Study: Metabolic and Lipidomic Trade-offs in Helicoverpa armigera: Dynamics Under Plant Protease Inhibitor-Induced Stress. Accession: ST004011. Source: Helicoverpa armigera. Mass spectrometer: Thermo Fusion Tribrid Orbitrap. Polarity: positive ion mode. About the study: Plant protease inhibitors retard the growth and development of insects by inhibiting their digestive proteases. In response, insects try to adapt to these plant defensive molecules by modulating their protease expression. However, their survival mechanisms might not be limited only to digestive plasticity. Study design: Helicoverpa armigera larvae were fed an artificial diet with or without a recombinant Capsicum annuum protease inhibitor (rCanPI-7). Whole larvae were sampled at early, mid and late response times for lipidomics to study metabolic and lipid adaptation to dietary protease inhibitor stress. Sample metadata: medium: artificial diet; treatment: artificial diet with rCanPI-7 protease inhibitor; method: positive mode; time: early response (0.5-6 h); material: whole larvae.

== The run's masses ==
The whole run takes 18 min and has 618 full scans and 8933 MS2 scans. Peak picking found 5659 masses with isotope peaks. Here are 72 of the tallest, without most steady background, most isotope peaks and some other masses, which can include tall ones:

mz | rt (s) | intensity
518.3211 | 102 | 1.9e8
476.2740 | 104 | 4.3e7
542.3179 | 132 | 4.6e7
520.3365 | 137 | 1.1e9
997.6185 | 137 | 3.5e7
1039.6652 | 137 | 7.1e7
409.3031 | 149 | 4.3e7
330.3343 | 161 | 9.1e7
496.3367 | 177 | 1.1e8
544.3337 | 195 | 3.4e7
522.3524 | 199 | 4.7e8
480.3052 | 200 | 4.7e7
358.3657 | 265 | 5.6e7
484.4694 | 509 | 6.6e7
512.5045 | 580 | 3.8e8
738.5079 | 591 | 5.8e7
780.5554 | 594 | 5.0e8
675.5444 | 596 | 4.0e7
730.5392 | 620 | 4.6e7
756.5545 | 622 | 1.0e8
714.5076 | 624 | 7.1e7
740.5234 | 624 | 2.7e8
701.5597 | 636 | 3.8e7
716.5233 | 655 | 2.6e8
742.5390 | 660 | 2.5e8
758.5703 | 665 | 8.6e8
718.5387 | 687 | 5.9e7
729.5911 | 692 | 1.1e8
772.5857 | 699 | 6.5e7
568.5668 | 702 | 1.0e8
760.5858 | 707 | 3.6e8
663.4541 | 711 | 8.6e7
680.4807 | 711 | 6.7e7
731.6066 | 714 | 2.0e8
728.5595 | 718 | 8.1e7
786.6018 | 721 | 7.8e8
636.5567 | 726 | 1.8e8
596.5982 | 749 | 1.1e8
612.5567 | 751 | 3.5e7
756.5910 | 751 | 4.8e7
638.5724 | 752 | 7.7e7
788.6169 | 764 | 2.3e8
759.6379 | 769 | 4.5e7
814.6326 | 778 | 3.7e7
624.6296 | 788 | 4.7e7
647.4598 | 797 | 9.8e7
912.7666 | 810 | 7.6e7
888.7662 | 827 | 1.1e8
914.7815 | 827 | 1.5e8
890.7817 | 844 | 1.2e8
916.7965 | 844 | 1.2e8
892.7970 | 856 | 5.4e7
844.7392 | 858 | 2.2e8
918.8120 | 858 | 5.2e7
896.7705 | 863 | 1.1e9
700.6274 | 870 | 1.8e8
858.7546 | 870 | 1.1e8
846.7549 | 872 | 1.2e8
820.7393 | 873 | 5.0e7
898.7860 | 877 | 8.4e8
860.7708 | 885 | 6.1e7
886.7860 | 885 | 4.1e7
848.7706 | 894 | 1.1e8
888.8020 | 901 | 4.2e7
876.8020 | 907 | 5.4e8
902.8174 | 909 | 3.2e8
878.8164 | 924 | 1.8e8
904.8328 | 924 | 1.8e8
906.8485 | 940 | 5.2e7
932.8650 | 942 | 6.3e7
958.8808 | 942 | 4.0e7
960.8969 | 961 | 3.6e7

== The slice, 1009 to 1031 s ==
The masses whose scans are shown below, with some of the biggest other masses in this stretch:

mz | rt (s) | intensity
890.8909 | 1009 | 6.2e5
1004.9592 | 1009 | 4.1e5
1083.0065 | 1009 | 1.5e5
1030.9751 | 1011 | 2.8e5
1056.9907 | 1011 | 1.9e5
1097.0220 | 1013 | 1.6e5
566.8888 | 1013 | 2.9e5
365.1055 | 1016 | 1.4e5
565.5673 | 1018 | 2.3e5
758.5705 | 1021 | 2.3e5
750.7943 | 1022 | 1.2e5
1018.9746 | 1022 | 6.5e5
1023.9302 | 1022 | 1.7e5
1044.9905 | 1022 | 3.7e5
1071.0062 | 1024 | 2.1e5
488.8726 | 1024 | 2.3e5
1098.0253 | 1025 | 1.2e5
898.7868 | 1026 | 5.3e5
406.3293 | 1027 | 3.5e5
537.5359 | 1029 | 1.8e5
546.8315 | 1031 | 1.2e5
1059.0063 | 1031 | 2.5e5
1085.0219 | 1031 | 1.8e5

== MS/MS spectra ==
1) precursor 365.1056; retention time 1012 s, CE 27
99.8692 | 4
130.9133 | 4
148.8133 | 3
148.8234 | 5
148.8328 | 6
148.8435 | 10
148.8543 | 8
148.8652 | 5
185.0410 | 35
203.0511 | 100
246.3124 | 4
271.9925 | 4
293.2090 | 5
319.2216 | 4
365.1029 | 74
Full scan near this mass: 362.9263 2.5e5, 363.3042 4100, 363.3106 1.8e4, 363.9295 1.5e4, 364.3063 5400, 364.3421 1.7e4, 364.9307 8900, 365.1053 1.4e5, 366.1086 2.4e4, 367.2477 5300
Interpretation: Peaks explained: 203.0511 C6H12NaO6+, 185.0410 C6H10NaO5+. Tentative composition C12H22NaO11+. Estimated probability 0.71.

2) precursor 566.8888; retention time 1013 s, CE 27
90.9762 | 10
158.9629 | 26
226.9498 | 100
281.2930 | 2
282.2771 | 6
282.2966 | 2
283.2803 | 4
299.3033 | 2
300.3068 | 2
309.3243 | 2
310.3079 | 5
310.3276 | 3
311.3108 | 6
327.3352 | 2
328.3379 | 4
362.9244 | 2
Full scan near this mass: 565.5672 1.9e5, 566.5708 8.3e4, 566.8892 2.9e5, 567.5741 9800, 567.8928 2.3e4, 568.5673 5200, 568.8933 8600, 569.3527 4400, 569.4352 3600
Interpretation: Likely salt cluster ion. Estimated probability 0.82.

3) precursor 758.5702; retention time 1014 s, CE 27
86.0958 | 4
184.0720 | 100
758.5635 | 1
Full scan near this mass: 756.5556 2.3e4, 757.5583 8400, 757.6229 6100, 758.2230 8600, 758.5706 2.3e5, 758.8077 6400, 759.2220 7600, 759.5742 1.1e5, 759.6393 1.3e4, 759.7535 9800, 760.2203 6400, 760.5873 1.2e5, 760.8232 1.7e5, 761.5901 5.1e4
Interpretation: Probably PC 34:2, C42H80NO8P, as [M+H]+. Estimated probability 0.88.

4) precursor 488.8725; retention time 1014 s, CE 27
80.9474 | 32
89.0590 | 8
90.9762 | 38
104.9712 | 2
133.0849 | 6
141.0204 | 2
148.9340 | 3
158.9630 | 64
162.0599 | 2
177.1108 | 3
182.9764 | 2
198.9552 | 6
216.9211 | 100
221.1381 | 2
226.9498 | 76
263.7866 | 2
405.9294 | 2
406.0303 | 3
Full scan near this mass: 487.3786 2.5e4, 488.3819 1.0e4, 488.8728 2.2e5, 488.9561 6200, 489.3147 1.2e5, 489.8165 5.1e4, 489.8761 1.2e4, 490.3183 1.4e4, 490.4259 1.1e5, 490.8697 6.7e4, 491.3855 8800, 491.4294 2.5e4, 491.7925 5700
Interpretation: Likely inorganic or metal-containing ion. Estimated probability 0.80.

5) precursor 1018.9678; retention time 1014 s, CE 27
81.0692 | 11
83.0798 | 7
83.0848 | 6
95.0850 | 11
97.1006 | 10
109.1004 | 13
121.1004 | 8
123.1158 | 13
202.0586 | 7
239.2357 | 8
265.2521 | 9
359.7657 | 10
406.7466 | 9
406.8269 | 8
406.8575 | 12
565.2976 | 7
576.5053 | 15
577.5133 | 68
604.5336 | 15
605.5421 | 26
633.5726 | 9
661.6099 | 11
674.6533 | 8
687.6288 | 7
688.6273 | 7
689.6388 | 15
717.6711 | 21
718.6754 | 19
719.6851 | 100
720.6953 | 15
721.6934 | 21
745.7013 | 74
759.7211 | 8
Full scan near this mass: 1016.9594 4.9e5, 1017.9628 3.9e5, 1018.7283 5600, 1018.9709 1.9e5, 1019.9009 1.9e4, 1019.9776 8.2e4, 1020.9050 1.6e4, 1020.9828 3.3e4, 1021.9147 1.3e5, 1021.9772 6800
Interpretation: Tentative composition C65H126NO6+. Estimated probability 0.89. Class: Glycerolipids. What was isolated is the M+2 isotope of that ion.

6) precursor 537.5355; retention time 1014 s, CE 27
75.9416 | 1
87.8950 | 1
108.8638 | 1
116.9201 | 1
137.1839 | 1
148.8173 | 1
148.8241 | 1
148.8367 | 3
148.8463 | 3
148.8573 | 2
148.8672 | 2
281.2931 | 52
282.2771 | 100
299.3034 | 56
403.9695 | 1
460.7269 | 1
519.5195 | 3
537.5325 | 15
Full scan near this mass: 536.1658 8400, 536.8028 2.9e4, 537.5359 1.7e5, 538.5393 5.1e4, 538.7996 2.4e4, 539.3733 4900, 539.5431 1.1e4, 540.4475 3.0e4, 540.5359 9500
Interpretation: Peaks explained: 299.3034 C18H39N2O+, 282.2771 C18H36NO+. [M+H]+ of C34H68N2O2; probably N-[2-(hexadecanoylamino)ethyl]hexadecanamide, CCCCCCCCCCCCCCCC(=O)NCCNC(=O)CCCCCCCCCCCCCCC or a near isomer. Estimated probability 0.72.

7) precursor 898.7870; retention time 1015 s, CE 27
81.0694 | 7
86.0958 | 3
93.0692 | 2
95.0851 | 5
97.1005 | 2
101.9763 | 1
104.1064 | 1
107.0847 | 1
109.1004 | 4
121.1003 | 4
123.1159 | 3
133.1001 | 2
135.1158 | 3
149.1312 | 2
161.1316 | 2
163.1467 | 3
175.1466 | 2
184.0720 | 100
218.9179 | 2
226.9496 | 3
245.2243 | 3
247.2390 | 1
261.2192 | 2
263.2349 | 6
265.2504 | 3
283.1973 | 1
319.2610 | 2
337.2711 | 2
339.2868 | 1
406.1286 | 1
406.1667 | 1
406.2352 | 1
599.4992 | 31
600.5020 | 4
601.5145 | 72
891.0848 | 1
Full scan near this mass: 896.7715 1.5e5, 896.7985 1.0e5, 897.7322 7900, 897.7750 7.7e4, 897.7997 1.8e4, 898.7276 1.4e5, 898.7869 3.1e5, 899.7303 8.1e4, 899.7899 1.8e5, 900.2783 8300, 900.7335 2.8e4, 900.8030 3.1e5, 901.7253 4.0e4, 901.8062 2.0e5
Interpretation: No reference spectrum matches. No confident formula. By mass alone: 95.0851 C7H11+, 81.0694 C6H9+.

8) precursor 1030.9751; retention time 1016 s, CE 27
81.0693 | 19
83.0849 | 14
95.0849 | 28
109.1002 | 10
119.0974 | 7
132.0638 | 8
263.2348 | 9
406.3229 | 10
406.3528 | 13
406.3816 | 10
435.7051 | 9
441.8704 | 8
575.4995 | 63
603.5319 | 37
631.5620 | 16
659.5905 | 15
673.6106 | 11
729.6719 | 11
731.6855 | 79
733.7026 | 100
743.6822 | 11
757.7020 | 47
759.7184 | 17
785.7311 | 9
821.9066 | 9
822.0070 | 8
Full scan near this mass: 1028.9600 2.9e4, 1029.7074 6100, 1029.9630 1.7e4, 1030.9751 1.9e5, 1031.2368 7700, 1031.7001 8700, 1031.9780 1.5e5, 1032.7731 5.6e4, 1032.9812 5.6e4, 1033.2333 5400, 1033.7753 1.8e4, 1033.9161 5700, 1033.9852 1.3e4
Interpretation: Fragment formulas: 733.7026 C48H93O4+, 731.6855 C48H91O4+. C66H128NO6+; most likely C66H124O6 as [M+NH4]+. No structure assigned. Estimated probability 0.89.

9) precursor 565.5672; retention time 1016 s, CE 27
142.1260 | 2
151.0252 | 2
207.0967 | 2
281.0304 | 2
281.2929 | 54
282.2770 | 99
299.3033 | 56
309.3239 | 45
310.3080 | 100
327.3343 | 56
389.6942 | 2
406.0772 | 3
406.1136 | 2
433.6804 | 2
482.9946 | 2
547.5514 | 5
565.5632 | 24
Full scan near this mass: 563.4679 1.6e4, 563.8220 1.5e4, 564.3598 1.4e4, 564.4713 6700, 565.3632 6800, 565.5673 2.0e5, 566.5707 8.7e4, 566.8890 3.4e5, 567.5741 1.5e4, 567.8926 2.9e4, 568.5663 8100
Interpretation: [M+H]+ of C36H72N2O2; a weak lead is N-[2-(hexadecanoylamino)ethyl]octadecanamide, CCCCCCCCCCCCCCCCCC(=O)NCCNC(=O)CCCCCCCCCCCCCCC or something close to it. Estimated probability 0.64.

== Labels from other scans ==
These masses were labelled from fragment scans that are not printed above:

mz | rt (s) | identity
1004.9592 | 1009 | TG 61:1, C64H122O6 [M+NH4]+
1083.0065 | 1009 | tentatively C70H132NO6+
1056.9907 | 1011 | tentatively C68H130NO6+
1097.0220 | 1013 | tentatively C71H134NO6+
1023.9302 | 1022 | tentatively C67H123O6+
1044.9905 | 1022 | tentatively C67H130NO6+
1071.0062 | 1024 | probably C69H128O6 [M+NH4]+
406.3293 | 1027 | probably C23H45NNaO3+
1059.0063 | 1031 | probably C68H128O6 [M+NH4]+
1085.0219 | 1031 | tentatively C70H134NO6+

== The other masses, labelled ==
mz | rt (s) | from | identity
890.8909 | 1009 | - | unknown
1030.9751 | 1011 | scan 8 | probably C66H124O6 [M+NH4]+
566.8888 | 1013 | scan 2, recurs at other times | probably a salt cluster ion (perhaps background, or a peak's tail)
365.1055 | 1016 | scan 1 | tentatively C12H22NaO11+
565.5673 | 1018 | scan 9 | tentatively N-[2-(hexadecanoylamino)ethyl]octadecanamide or an isomer, C36H72N2O2 [M+H]+, usually a lab contaminant
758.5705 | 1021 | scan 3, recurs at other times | likely PC 34:2, C42H80NO8P [M+H]+ (perhaps background, or a peak's tail)
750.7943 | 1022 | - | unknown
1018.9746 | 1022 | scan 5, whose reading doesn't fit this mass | unknown
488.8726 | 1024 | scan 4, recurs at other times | probably an inorganic or metal-containing ion (perhaps background, or a peak's tail)
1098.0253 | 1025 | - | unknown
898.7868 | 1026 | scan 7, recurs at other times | unknown (perhaps background, or a peak's tail)
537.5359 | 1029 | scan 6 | likely N-[2-(hexadecanoylamino)ethyl]hexadecanamide or an isomer, C34H68N2O2 [M+H]+, usually a lab contaminant
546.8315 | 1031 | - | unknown